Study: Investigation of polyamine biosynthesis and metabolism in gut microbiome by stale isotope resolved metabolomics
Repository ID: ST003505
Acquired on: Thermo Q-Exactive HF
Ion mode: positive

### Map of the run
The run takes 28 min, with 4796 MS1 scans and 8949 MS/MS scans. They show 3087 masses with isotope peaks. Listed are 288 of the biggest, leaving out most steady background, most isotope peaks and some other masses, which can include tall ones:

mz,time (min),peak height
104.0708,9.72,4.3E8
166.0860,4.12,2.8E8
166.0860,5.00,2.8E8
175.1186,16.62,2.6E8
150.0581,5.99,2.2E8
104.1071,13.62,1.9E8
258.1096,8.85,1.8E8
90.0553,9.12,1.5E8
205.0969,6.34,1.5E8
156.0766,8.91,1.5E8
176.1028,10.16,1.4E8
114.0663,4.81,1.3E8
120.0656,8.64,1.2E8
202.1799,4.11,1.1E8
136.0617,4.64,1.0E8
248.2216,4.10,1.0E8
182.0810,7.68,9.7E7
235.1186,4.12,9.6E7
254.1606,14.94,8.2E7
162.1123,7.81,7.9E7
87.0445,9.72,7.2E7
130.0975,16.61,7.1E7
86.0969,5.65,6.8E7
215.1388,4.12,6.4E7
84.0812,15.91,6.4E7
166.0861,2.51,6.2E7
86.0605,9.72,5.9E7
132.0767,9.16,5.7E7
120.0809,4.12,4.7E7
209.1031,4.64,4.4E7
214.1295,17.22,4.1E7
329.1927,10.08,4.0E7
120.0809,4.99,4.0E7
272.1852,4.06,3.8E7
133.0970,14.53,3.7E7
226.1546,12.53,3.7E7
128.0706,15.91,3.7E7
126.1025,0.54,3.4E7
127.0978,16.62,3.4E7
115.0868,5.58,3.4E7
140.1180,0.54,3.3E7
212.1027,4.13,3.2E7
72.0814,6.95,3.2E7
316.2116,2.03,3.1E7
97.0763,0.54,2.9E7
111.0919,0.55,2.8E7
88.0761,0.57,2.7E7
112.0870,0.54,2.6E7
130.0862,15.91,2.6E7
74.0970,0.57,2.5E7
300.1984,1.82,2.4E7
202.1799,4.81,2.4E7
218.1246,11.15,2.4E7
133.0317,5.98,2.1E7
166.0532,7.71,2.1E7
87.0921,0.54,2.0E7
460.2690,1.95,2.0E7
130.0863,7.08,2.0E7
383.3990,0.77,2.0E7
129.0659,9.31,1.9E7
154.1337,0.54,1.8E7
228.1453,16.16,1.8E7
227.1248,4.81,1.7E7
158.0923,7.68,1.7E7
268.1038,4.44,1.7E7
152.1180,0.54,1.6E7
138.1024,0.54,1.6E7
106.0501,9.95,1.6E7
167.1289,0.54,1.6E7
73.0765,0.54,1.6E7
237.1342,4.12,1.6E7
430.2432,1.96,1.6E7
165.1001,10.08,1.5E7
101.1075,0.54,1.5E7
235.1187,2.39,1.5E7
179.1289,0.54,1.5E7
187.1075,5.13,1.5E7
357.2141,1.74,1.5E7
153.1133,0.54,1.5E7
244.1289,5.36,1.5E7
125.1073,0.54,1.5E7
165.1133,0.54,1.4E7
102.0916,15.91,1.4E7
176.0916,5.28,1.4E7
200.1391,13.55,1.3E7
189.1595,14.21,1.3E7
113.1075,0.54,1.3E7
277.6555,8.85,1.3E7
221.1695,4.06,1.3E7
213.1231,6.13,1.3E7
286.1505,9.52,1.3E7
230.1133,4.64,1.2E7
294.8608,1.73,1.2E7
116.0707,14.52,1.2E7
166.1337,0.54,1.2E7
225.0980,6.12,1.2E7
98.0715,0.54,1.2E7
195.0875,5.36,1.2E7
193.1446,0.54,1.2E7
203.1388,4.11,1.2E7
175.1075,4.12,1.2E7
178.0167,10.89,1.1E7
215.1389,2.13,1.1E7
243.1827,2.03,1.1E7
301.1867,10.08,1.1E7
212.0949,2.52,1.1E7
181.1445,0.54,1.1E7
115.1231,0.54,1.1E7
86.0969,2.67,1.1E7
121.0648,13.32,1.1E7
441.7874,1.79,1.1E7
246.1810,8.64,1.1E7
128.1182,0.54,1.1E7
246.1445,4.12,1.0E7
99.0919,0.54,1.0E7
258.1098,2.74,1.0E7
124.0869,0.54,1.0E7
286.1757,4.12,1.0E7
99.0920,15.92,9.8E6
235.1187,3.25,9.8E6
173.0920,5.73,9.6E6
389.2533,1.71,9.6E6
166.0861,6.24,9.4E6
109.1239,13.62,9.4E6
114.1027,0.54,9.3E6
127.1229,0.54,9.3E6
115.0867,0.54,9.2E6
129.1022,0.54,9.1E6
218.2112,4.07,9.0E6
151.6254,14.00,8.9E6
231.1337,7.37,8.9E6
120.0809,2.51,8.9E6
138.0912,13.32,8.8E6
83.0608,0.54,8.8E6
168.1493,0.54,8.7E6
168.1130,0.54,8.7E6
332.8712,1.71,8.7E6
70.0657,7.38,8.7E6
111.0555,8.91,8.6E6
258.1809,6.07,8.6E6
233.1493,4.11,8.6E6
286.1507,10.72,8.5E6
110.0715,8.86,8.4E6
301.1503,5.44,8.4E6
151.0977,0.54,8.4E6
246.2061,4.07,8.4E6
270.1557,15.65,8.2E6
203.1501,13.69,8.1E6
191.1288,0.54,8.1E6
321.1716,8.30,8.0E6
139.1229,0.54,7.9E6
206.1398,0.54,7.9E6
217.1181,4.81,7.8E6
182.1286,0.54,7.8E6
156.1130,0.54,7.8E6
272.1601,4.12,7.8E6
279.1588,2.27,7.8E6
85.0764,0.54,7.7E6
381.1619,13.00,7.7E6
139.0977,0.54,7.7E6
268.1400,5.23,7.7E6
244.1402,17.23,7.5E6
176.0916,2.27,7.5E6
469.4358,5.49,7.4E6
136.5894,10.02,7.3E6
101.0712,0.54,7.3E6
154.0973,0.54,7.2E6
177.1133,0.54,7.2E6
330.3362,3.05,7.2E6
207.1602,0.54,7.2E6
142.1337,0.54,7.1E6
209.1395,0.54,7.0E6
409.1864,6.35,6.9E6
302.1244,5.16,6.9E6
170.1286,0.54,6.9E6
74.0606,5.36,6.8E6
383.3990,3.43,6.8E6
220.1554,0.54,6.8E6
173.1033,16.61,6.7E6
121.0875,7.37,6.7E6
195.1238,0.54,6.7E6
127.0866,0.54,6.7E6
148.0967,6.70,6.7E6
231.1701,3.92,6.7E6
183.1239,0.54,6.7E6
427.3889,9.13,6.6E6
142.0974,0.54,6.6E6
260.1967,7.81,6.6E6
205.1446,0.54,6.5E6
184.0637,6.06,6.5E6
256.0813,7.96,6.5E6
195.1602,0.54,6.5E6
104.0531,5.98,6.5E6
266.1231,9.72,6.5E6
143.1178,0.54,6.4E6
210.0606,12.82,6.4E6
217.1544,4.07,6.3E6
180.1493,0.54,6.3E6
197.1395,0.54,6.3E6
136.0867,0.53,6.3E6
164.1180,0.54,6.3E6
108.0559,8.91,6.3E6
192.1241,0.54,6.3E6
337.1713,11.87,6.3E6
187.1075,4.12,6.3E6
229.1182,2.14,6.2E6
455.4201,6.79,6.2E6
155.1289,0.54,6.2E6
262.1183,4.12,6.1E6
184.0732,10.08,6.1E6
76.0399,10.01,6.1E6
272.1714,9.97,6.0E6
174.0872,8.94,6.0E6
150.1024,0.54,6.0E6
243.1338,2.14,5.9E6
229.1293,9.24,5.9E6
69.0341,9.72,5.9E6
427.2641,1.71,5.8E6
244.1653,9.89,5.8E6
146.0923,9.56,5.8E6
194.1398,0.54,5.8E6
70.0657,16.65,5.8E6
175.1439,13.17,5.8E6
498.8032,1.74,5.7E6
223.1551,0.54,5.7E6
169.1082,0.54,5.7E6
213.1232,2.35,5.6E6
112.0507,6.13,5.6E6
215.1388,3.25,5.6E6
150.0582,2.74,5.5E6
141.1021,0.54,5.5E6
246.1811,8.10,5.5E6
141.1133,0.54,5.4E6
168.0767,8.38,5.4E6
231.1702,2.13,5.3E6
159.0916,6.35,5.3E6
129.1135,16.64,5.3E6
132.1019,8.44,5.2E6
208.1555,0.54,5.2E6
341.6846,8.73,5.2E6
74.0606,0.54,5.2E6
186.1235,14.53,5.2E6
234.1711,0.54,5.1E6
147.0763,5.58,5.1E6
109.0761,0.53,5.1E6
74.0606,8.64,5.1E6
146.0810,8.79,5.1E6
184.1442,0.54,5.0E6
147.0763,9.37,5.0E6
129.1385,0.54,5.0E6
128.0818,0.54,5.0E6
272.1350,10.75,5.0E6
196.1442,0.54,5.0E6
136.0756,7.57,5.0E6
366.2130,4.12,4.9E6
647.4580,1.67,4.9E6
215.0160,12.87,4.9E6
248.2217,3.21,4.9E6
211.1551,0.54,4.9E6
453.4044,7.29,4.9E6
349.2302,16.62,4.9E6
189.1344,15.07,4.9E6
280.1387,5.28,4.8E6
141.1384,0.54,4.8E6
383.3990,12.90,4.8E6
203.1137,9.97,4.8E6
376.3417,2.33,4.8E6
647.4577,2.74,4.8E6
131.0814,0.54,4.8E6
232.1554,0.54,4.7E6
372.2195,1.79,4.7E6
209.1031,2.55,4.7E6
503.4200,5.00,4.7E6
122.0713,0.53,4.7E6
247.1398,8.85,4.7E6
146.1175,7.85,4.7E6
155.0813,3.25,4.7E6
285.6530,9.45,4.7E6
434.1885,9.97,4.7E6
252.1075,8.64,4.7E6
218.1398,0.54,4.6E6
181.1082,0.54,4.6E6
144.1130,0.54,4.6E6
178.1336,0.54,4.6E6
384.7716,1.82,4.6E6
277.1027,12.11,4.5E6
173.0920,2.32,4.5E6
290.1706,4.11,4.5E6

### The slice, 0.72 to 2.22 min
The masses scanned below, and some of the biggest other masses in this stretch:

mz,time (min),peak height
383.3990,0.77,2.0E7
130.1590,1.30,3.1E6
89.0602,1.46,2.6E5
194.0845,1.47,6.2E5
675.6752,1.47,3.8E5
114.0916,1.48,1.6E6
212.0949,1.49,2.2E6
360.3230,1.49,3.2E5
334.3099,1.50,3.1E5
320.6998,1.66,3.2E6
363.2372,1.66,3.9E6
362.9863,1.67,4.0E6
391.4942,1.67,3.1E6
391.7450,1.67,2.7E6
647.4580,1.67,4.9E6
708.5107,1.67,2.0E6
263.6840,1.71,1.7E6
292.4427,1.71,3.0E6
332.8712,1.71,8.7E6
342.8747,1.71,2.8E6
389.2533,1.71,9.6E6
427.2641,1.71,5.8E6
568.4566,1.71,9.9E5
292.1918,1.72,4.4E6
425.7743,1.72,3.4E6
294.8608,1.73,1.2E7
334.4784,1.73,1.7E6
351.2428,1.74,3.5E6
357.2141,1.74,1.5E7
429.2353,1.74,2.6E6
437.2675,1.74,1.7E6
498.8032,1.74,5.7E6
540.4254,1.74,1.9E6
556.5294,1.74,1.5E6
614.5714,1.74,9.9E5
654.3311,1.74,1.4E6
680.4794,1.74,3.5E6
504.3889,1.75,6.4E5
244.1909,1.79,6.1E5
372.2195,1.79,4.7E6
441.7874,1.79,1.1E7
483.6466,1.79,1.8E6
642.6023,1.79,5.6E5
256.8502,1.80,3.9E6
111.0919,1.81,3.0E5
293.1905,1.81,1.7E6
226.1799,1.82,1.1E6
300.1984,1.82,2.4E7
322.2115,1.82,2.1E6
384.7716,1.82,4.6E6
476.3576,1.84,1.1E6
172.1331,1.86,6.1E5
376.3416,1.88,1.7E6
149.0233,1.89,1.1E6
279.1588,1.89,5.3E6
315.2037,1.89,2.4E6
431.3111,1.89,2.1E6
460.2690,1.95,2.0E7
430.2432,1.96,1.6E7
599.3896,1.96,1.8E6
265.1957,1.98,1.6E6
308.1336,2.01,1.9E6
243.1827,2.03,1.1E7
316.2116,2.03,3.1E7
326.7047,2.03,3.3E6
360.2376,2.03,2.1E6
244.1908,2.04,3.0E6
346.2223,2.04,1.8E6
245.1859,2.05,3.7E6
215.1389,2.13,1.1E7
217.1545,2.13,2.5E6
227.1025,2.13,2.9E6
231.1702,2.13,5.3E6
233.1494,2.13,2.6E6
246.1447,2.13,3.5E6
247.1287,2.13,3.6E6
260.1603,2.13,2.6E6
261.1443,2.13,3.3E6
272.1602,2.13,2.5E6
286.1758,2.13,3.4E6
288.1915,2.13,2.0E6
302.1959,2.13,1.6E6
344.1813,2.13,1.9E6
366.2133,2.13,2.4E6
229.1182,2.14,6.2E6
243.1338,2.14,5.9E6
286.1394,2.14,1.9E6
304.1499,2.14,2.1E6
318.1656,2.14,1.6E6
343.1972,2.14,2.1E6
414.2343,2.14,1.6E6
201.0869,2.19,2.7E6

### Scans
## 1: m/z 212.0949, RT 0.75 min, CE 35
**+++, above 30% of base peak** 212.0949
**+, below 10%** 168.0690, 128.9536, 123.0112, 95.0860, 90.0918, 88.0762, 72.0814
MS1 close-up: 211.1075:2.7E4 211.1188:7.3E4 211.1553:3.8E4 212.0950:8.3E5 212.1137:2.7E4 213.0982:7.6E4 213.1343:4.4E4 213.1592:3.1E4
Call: Composition C7H18NO4S+; not identified further. (p = 1.00). Likely class: Organic sulfonic acids and derivatives.
Peak assignments:
  212.0949 C7H18NO4S+ precursor
  168.0690 C5H14NO3S+ (C2H4O lost)
  123.0112 C3H7O3S+ (C4H11NO lost)
  95.0860 C7H11+
  90.0918 C4H12NO+ (C3H6O3S lost)
  88.0762 C4H10NO+ (C3H8O3S lost)
  72.0814 C4H10N+ (C3H8O4S lost)

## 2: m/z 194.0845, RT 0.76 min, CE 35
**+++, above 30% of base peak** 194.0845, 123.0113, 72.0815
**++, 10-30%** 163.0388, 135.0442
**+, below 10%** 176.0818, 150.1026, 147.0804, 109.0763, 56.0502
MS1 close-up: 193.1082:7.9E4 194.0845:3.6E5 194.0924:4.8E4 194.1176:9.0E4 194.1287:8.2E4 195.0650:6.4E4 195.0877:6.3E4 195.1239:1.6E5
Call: Composition C7H16NO3S+; not identified further. This ion alone may not settle the call. (p = 0.98).
Peak assignments:
  194.0845 C7H16NO3S+ precursor
  123.0113 C3H7O3S+ (C4H9N lost)
  72.0815 C4H10N+ (C3H6O3S lost)
  56.0502 C3H6N+ (C4H10O3S lost)

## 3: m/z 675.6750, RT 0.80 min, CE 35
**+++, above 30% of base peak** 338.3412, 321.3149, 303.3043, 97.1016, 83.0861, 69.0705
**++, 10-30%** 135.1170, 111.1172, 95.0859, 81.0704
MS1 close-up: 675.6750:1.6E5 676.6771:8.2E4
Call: Composition C44H87N2O2+; not identified further. (p = 0.99). Likely class: Fatty Acyls.
Peak assignments:
  321.3149 C22H41O+
  303.3043 C22H39+
  135.1170 C10H15+
  111.1172 C8H15+
  97.1016 C7H13+
  95.0859 C7H11+
  83.0861 C6H11+
  81.0704 C6H9+
  69.0705 C5H9+

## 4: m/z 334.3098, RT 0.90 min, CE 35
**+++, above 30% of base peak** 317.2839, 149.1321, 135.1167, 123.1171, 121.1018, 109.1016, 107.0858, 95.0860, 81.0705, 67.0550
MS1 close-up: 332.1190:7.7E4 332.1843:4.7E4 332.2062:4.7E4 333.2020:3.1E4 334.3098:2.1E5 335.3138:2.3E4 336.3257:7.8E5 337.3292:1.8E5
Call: Composition C22H40NO+; not identified further. (p = 0.99).
Peak assignments:
  317.2839 C22H37O+ (NH3 lost)
  149.1321 C11H17+ (C11H23NO lost)
  135.1167 C10H15+ (C12H25NO lost)
  123.1171 C9H15+
  121.1018 C9H13+
  109.1016 C8H13+
  107.0858 C8H11+
  95.0860 C7H11+
  81.0705 C6H9+
  67.0550 C5H7+

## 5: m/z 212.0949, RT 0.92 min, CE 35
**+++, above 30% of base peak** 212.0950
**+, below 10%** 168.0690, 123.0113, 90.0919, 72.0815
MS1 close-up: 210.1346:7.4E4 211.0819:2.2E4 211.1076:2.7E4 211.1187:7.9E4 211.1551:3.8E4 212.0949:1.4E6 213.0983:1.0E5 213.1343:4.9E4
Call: Composition C7H18NO4S+; not identified further. (p = 1.00). Likely class: Organic sulfonic acids and derivatives.
Peak assignments:
  212.0950 C7H18NO4S+ precursor
  168.0690 C5H14NO3S+ (C2H4O lost)
  123.0113 C3H7O3S+ (C4H11NO lost)
  90.0919 C4H12NO+ (C3H6O3S lost)
  72.0815 C4H10N+ (C3H8O4S lost)

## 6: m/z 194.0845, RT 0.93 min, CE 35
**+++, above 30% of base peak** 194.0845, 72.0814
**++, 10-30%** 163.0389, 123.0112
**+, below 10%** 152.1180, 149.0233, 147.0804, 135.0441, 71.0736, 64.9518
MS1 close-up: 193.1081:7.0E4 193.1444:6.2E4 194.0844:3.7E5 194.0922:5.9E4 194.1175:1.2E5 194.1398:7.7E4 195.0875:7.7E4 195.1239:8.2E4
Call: Composition C7H16NO3S+; not identified further. This ion alone may not settle the call. (p = 0.98).
Peak assignments:
  194.0845 C7H16NO3S+ precursor
  123.0112 C3H7O3S+ (C4H9N lost)
  72.0814 C4H10N+ (C3H6O3S lost)

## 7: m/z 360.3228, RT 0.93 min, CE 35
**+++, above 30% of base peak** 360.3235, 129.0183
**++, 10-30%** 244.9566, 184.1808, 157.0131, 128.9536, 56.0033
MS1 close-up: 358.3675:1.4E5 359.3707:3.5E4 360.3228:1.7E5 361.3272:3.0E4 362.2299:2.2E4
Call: Ion formula probably C22H43NNaO+. This ion alone may not settle the call.

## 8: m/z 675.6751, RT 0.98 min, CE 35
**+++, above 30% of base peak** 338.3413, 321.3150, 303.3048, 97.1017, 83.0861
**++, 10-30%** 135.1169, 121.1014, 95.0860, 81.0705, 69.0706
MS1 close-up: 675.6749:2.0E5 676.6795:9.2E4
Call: Composition C44H87N2O2+; not identified further. (p = 0.99). Likely class: Fatty Acyls.
Peak assignments:
  338.3413 C22H44NO+
  321.3150 C22H41O+
  303.3048 C22H39+
  135.1169 C10H15+
  121.1014 C9H13+
  97.1017 C7H13+
  95.0860 C7H11+
  83.0861 C6H11+
  81.0705 C6H9+
  69.0706 C5H9+

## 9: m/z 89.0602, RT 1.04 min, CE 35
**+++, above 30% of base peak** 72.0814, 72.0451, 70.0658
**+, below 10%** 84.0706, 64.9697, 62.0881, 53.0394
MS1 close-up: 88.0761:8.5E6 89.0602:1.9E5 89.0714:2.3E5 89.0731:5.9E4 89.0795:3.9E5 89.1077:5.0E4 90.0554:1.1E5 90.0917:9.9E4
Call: Formula: undetermined. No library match. The spectrum may be mixed.

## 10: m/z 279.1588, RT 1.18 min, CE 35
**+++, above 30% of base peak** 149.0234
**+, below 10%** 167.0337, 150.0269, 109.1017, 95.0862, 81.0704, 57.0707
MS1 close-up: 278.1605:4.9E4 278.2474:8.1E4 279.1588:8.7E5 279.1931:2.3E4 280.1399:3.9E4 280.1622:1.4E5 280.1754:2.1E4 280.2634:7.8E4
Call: Likely formula C16H22O4 ([M+H]+, ion C16H23O4+). (p = 1.00). Likely class: Benzene and substituted derivatives.
Peak assignments:
  149.0234 C8H5O3+ (C8H18O lost)
  57.0707 C4H9+

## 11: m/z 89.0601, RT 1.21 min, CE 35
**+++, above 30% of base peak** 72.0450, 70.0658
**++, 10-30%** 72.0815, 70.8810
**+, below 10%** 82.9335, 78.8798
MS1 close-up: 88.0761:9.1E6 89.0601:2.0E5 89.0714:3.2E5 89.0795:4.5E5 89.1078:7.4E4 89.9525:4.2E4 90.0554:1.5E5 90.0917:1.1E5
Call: Formula: undetermined. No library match. The spectrum may be mixed.

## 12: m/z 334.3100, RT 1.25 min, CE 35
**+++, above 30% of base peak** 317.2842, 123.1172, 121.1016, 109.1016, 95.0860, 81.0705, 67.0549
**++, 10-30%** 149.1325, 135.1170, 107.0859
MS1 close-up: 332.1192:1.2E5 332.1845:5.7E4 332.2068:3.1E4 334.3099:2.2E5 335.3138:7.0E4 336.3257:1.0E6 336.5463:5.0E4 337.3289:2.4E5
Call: Composition C22H40NO+; not identified further. (p = 1.00).
Peak assignments:
  317.2842 C22H37O+ (NH3 lost)
  149.1325 C11H17+ (C11H23NO lost)
  135.1170 C10H15+ (C12H25NO lost)
  123.1172 C9H15+
  121.1016 C9H13+
  109.1016 C8H13+
  107.0859 C8H11+
  95.0860 C7H11+
  81.0705 C6H9+
  67.0549 C5H7+

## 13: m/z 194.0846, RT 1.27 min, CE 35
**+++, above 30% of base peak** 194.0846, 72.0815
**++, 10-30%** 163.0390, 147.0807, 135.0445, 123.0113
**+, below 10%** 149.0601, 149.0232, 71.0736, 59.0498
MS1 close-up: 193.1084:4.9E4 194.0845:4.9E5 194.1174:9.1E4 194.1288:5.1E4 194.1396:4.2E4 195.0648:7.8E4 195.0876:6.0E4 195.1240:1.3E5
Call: Ion formula probably C7H16NO3S+. (p = 0.77).
Peak assignments:
  194.0846 C7H16NO3S+ precursor
  123.0113 C3H7O3S+ (C4H9N lost)
  72.0815 C4H10N+ (C3H6O3S lost)
  59.0498 C3H7O+ (C4H9NO2S lost)

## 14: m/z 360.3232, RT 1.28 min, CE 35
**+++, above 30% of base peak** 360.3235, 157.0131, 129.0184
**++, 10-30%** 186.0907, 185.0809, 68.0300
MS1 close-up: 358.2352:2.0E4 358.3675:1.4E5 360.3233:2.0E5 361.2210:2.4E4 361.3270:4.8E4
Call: Composition C22H43NNaO+; not identified further. This ion alone may not settle the call.

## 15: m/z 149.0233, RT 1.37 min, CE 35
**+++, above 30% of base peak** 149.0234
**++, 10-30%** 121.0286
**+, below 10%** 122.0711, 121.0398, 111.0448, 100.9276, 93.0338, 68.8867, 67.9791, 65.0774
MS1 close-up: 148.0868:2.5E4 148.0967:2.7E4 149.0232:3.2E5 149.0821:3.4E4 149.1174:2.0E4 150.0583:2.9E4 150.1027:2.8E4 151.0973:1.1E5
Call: Elutes with scan 10, which has this ion among its fragments, so it may be a piece formed before the scan. Without that clue: Composition C8H5O3+; not identified further. Possibly formed in the source. (p = 0.99).
Peak assignments:
  149.0234 C8H5O3+ precursor
  121.0286 C7H5O2+ (CO lost)
  93.0338 C6H5O+ (C2O2 lost)

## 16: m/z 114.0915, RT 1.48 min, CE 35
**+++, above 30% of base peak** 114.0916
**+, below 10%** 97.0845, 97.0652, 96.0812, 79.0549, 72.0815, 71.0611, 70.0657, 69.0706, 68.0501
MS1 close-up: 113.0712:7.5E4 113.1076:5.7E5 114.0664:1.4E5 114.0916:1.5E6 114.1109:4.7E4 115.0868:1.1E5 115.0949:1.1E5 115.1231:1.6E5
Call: Composition C6H12NO+; not identified further. (p = 1.00).
Peak assignments:
  114.0916 C6H12NO+ precursor
  97.0652 C6H9O+ (NH3 lost)
  96.0812 C6H10N+ (H2O lost)
  79.0549 C6H7+ (H2O + NH3 lost)
  72.0815 C4H10N+ (C2H2O lost)
  70.0657 C4H8N+ (C2H4O lost)
  69.0706 C5H9+ (CH3NO lost)
  68.0501 C4H6N+ (C2H6O lost)

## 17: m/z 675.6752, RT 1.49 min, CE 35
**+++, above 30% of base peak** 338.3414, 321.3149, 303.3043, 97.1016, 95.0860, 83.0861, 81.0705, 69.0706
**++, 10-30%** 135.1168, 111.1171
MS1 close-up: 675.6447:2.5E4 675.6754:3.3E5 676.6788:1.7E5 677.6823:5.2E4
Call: Composition C44H87N2O2+; not identified further. (p = 0.99). Likely class: Fatty Acyls.
Peak assignments:
  338.3414 C22H44NO+
  321.3149 C22H41O+
  303.3043 C22H39+
  135.1168 C10H15+
  111.1171 C8H15+
  97.1016 C7H13+
  95.0860 C7H11+
  83.0861 C6H11+
  81.0705 C6H9+
  69.0706 C5H9+

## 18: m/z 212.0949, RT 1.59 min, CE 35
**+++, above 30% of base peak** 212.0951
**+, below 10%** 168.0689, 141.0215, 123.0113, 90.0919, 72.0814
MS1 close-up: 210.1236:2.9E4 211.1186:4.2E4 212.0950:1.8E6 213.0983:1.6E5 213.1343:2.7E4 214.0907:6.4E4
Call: Composition C7H18NO4S+; not identified further. (p = 1.00). Likely class: Organic sulfonic acids and derivatives.
Peak assignments:
  212.0951 C7H18NO4S+ precursor
  168.0689 C5H14NO3S+ (C2H4O lost)
  141.0215 C3H9O4S+ (C4H9N lost)
  123.0113 C3H7O3S+ (C4H11NO lost)
  90.0919 C4H12NO+ (C3H6O3S lost)
  72.0814 C4H10N+ (C3H8O4S lost)

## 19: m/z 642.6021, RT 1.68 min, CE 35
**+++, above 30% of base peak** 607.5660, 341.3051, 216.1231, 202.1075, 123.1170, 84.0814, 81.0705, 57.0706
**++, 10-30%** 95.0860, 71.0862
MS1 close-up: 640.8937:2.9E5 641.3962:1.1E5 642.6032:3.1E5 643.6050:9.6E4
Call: Composition C39H80NO5+; not identified further. (p = 1.00). Likely class: Glycerolipids.
Peak assignments:
  607.5660 C39H75O4+ (H2O + NH3 lost)
  341.3051 C21H41O3+
  216.1231 C10H18NO4+
  202.1075 C9H16NO4+
  123.1170 C9H15+
  95.0860 C7H11+
  81.0705 C6H9+
  71.0862 C5H11+
  57.0706 C4H9+

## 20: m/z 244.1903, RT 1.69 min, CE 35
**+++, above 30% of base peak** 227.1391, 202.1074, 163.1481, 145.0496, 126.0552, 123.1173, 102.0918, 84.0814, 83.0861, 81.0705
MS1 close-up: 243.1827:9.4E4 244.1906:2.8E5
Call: Composition C13H26NO3+; not identified further. (p = 0.98).
Peak assignments:
  163.1481 C12H19+
  123.1173 C9H15+ (C4H11NO3 lost)
  83.0861 C6H11+ (C7H15NO3 lost)
  81.0705 C6H9+ (C7H17NO3 lost)

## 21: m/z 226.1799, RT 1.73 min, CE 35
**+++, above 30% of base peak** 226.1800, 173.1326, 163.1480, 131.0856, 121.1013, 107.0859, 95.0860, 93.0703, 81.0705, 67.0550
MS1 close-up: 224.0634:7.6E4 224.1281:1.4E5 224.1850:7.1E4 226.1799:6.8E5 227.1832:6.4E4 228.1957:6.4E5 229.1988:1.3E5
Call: Composition C13H24NO2+; not identified further. (p = 1.00).
Peak assignments:
  226.1800 C13H24NO2+ precursor
  173.1326 C13H17+ (2 H2O + NH3 lost)
  163.1480 C12H19+ (CH5NO2 lost)
  131.0856 C10H11+
  121.1013 C9H13+ (C4H11NO2 lost)
  107.0859 C8H11+ (C5H13NO2 lost)
  95.0860 C7H11+ (C6H13NO2 lost)
  93.0703 C7H9+ (C6H15NO2 lost)
  81.0705 C6H9+ (C7H15NO2 lost)
  67.0550 C5H7+ (C8H17NO2 lost)

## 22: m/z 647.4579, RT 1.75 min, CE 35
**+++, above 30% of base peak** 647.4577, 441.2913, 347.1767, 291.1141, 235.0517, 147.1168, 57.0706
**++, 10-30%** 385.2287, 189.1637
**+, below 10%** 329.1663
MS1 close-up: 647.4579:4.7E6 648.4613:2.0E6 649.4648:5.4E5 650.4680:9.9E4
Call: Likely formula C42H63O3P ([M+H]+, ion C42H64O3P+). (p = 0.95). Likely class: Benzene and substituted derivatives.
Peak assignments:
  647.4577 C42H64O3P+ precursor
  347.1767 C20H28O3P+
  291.1141 C16H20O3P+
  235.0517 C12H12O3P+
  189.1637 C14H21+
  147.1168 C11H15+
  57.0706 C4H9+

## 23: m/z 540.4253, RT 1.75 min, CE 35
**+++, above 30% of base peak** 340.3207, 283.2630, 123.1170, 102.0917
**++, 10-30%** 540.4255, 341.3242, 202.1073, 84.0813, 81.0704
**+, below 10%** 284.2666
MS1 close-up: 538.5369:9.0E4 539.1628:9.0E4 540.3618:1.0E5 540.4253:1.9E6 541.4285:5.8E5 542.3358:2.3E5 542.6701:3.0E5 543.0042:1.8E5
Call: Composition C31H58NO6+; not identified further. (p = 0.99). Likely class: Fatty Acyls.
Peak assignments:
  540.4255 C31H58NO6+ precursor
  340.3207 C21H42NO2+
  283.2630 C18H35O2+
  202.1073 C9H16NO4+
  123.1170 C9H15+
  102.0917 C5H12NO+
  84.0813 C5H10N+
  81.0704 C6H9+

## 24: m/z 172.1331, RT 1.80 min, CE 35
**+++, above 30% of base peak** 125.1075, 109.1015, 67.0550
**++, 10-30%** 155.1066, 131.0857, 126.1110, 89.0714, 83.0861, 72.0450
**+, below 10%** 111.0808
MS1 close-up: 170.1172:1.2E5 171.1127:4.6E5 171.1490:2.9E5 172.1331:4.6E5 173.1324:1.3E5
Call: Composition C9H18NO2+; not identified further. (p = 0.99).
Peak assignments:
  155.1066 C9H15O2+ (NH3 lost)
  111.0808 C7H11O+ (C2H7NO lost)
  109.1015 C8H13+ (CH5NO2 lost)
  83.0861 C6H11+ (C3H7NO2 lost)
  72.0450 C3H6NO+ (C6H12O lost)
  67.0550 C5H7+ (C4H11NO2 lost)

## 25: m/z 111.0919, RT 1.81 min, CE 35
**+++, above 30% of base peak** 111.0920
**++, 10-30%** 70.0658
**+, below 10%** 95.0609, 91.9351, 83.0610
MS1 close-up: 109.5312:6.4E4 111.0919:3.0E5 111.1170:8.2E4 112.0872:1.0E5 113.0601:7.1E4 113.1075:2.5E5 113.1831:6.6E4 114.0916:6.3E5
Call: Composition C6H11N2+; not identified further. (p = 0.99).
Peak assignments:
  111.0920 C6H11N2+ precursor
  95.0609 C5H7N2+ (CH4 lost)
  83.0610 C4H7N2+ (C2H4 lost)
  70.0658 C4H8N+ (C2H3N lost)

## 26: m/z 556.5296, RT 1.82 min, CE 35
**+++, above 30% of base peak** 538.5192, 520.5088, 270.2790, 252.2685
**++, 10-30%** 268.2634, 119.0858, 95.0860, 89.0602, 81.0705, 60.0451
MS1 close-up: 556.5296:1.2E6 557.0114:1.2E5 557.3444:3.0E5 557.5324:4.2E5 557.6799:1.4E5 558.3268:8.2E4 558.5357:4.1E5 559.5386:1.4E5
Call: Likely formula C34H69NO4 ([M+H]+, ion C34H70NO4+). (p = 0.96). Likely class: Sphingolipids.
Peak assignments:
  538.5192 C34H68NO3+ (H2O lost)
  520.5088 C34H66NO2+ (2 H2O lost)
  270.2790 C17H36NO+
  268.2634 C17H34NO+
  252.2685 C17H34N+
  119.0858 C9H11+
  95.0860 C7H11+
  81.0705 C6H9+
  60.0451 C2H6NO+

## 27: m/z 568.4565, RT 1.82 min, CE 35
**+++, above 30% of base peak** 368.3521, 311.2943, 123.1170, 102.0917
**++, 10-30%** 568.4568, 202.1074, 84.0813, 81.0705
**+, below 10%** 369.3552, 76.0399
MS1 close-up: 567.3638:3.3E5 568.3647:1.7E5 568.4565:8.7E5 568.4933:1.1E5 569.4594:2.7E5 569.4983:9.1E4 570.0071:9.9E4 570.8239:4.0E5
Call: Composition C33H62NO6+; not identified further. (p = 0.99). Likely class: Fatty Acyls.
Peak assignments:
  568.4568 C33H62NO6+ precursor
  368.3521 C23H46NO2+
  311.2943 C20H39O2+
  202.1074 C9H16NO4+
  123.1170 C9H15+
  102.0917 C5H12NO+
  84.0813 C5H10N+
  81.0705 C6H9+
  76.0399 C2H6NO2+

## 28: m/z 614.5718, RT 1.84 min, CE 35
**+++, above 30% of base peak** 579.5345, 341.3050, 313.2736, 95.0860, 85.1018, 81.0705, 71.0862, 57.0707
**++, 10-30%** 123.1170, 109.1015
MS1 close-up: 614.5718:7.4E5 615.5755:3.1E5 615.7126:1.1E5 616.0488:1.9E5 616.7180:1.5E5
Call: Composition C37H76NO5+; not identified further. (p = 1.00). Likely class: Glycerolipids.
Peak assignments:
  579.5345 C37H71O4+ (H2O + NH3 lost)
  341.3050 C21H41O3+
  313.2736 C19H37O3+
  123.1170 C9H15+
  109.1015 C8H13+
  95.0860 C7H11+
  85.1018 C6H13+
  81.0705 C6H9+
  71.0862 C5H11+
  57.0707 C4H9+

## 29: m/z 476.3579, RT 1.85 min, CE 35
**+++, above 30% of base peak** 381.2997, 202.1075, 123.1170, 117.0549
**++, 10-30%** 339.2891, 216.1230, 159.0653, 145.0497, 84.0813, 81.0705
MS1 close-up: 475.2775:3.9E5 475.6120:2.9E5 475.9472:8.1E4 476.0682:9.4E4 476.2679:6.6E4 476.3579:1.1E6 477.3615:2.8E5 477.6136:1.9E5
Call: Composition C25H50NO7+; not identified further. (p = 0.98).
Peak assignments:
  381.2997 C23H41O4+
  339.2891 C21H39O3+ (C4H11NO4 lost)
  216.1230 C10H18NO4+
  202.1075 C9H16NO4+
  159.0653 C7H11O4+
  145.0497 C6H9O4+
  123.1170 C9H15+
  117.0549 C5H9O3+
  81.0705 C6H9+

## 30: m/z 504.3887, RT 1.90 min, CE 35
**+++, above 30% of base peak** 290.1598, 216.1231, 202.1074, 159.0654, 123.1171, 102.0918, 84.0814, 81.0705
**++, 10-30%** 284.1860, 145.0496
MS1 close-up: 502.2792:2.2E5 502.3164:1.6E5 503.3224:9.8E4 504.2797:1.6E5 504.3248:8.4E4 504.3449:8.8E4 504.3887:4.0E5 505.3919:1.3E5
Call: Ion formula probably C27H54NO7+. (p = 0.56).
Peak assignments:
  290.1598 C13H24NO6+
  216.1231 C10H18NO4+
  202.1074 C9H16NO4+
  159.0654 C7H11O4+
  145.0496 C6H9O4+
  123.1171 C9H15+
  102.0918 C5H12NO+
  84.0814 C5H10N+
  81.0705 C6H9+

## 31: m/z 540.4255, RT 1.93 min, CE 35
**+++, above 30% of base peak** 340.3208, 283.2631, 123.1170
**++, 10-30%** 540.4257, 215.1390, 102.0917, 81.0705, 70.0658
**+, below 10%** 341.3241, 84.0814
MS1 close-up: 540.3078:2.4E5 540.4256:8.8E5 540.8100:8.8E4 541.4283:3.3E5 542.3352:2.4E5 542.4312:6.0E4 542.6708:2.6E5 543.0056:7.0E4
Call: Likely formula C31H57NO6 ([M+H]+, ion C31H58NO6+). (p = 0.93). Likely class: Fatty Acyls.
Peak assignments:
  540.4257 C31H58NO6+ precursor
  340.3208 C21H42NO2+
  283.2631 C18H35O2+
  123.1170 C9H15+
  102.0917 C5H12NO+
  84.0814 C5H10N+
  81.0705 C6H9+
  70.0658 C4H8N+
Possible structures for C31H57NO6 [M+H]+ (probability):
  CCCCCCCCCCCCCCCC(=O)OCCN1C(C)(C)CC(OC(=O)CCC(=O)O)CC1(C)C (in silico) (23%)
  none of these (77%)

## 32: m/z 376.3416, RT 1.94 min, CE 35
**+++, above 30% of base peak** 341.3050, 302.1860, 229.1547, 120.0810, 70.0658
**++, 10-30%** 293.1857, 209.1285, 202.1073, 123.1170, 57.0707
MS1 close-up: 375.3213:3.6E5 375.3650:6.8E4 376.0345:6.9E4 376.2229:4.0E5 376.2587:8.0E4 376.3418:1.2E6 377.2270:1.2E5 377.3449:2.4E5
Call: Composition C21H46NO4+; not identified further. A better scan would help confirm this. (p = 0.97).
Peak assignments:
  341.3050 C21H41O3+ (H2O + NH3 lost)
  123.1170 C9H15+
  57.0707 C4H9+

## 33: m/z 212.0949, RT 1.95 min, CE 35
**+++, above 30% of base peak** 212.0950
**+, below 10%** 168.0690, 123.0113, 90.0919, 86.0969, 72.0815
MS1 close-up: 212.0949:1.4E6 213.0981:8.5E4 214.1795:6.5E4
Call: Composition C7H18NO4S+; not identified further. (p = 1.00). Likely class: Organic sulfonic acids and derivatives.
Peak assignments:
  212.0950 C7H18NO4S+ precursor
  168.0690 C5H14NO3S+ (C2H4O lost)
  123.0113 C3H7O3S+ (C4H11NO lost)
  90.0919 C4H12NO+ (C3H6O3S lost)
  86.0969 C5H12N+ (C2H6O4S lost)
  72.0815 C4H10N+ (C3H8O4S lost)

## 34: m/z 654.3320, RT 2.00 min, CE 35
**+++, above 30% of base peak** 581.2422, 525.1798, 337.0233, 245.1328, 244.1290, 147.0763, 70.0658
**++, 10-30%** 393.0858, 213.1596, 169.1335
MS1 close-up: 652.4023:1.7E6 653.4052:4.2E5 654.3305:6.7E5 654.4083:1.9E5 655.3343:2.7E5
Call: Ion formula probably C33H54NO8P2+. A better scan would help confirm this. (p = 0.74).
Peak assignments:
  581.2422 C29H43O8P2+ (C4H11N lost)
  525.1798 C25H35O8P2+ (C8H19N lost)
  393.0858 C15H23O8P2+
  337.0233 C11H15O8P2+

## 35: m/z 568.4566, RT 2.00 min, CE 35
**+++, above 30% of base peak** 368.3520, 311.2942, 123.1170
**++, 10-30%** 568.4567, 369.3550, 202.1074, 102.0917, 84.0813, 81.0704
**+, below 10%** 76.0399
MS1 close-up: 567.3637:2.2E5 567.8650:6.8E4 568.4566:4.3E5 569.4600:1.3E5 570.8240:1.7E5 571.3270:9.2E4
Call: Composition C33H62NO6+; not identified further. (p = 0.99). Likely class: Fatty Acyls.
Peak assignments:
  568.4567 C33H62NO6+ precursor
  368.3520 C23H46NO2+
  311.2942 C20H39O2+
  202.1074 C9H16NO4+
  123.1170 C9H15+
  102.0917 C5H12NO+
  84.0813 C5H10N+
  81.0704 C6H9+
  76.0399 C2H6NO2+

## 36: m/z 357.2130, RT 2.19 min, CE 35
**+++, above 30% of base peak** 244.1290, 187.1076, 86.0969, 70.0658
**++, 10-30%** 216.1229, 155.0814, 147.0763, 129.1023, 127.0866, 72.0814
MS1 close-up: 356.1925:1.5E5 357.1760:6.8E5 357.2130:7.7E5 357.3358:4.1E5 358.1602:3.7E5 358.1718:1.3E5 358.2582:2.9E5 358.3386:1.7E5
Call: Ion formula probably C16H29N4O5+. (p = 0.59) The spectrum may be mixed.
Peak assignments:
  244.1290 C10H18N3O4+ (C6H11NO lost)
  216.1229 C10H18NO4+ (C6H11N3O lost)
  187.1076 C8H15N2O3+ (C8H14N2O2 lost)
  155.0814 C7H11N2O2+
  147.0763 C5H11N2O3+
  129.1023 C6H13N2O+
  127.0866 C6H11N2O+
  86.0969 C5H12N+
  72.0814 C4H10N+
  70.0658 C4H8N+
Possible structures for C16H28N4O5 [M+H]+ (probability):
  Ile-Pro-Gln, CCC(C)C(N)C(=O)N1CCCC1C(=O)NC(CCC(N)=O)C(=O)O (6%)
  Pro-Ile-Gln, CCC(C)C(NC(=O)C1CCCN1)C(=O)NC(CCC(N)=O)C(=O)O (4%)
  none of these (90%)

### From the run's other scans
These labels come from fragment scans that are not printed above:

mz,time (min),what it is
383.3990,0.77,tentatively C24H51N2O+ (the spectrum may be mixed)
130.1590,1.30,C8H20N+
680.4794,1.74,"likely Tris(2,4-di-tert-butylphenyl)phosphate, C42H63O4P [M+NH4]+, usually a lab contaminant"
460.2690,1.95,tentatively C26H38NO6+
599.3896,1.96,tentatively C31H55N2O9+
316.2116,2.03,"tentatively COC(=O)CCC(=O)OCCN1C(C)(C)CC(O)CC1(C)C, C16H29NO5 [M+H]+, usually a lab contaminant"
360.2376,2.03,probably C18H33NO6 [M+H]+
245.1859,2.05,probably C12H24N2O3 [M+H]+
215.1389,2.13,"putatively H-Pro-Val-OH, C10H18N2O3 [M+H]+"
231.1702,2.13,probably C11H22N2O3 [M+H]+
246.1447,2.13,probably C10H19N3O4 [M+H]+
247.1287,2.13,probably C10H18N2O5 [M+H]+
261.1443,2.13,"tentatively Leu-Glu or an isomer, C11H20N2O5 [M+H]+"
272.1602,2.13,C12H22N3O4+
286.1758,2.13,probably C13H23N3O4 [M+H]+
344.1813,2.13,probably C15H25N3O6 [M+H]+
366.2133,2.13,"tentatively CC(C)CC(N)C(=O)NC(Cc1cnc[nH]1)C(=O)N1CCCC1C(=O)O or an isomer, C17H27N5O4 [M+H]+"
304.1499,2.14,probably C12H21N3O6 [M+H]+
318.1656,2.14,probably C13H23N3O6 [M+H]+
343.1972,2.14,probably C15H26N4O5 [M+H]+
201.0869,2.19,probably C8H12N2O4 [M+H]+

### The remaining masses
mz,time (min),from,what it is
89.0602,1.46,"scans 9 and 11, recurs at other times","unlabelled (perhaps background, or a peak's tail)"
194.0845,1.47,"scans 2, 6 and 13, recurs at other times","probably C7H16NO3S+ (perhaps background, or a peak's tail)"
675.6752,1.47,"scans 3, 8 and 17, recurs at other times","C44H87N2O2+ (perhaps background, or a peak's tail)"
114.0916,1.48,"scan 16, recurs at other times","C6H12NO+ (perhaps background, or a peak's tail)"
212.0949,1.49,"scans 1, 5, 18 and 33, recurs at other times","C7H18NO4S+ (perhaps background, or a peak's tail)"
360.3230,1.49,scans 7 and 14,tentatively C22H43NNaO+
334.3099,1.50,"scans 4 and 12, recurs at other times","C22H40NO+ (perhaps background, or a peak's tail)"
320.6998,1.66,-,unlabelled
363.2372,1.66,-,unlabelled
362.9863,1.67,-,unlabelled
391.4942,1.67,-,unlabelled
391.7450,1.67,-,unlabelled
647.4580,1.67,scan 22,probably C42H63O3P [M+H]+
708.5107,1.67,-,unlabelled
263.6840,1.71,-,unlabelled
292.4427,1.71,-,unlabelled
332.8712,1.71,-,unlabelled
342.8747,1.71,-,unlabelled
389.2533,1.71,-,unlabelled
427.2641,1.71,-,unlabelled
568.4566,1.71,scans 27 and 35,C33H62NO6+
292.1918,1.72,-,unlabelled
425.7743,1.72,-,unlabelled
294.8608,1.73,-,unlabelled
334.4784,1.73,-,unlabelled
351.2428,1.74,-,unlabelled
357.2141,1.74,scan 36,tentatively C16H29N4O5+ (the spectrum may be mixed)
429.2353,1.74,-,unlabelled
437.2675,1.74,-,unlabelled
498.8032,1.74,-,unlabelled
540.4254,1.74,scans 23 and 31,probably C31H57NO6 [M+H]+
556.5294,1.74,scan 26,probably C34H69NO4 [M+H]+
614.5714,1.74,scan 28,C37H76NO5+
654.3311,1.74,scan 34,tentatively C33H54NO8P2+
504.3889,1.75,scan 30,tentatively C27H54NO7+
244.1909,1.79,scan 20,C13H26NO3+
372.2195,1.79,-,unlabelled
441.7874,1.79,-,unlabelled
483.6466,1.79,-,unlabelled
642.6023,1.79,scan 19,C39H80NO5+
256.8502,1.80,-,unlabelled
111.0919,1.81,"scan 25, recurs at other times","C6H11N2+ (perhaps background, or a peak's tail)"
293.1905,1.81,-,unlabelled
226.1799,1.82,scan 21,C13H24NO2+
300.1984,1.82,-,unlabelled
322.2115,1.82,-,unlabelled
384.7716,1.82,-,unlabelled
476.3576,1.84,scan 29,C25H50NO7+
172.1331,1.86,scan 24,C9H18NO2+
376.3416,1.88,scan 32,probably C21H46NO4+
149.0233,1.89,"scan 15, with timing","C8H5O3+, probably an in-source fragment of the molecule that gives 279.1588 (C16H22O4)"
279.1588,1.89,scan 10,probably C16H22O4 [M+H]+
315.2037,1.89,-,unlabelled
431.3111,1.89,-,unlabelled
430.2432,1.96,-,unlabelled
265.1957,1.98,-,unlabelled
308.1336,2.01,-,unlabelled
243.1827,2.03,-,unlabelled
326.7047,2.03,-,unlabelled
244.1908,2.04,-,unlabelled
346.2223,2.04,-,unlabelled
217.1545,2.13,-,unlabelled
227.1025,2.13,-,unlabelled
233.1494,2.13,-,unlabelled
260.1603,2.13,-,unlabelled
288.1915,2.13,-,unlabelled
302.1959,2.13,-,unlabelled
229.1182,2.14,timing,probably [M+H-H2O]+ of the molecule that gives 247.1287 (C10H18N2O5)
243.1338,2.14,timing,probably [M+H-H2O]+ of the molecule that gives 261.1443 (tentatively Leu-Glu or an isomer)
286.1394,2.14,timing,probably [M+H-H2O]+ of the molecule that gives 304.1499 (C12H21N3O6)
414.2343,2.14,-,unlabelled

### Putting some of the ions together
- At 1.89 min, 2 masses probably come from one molecule, C16H22O4: 279.1588 [M+H]+ and 149.0233 fragment.
- At 2.13 min, 2 masses probably come from one molecule, tentatively Leu-Glu or an isomer (C11H20N2O5): 261.1443 [M+H]+ and 243.1338 [M+H-H2O]+.
- At 2.13 min, 2 masses probably come from one molecule, C10H18N2O5: 247.1287 [M+H]+ and 229.1182 [M+H-H2O]+.
- At 2.14 min, 2 masses probably come from one molecule, C12H21N3O6: 304.1499 [M+H]+ and 286.1394 [M+H-H2O]+.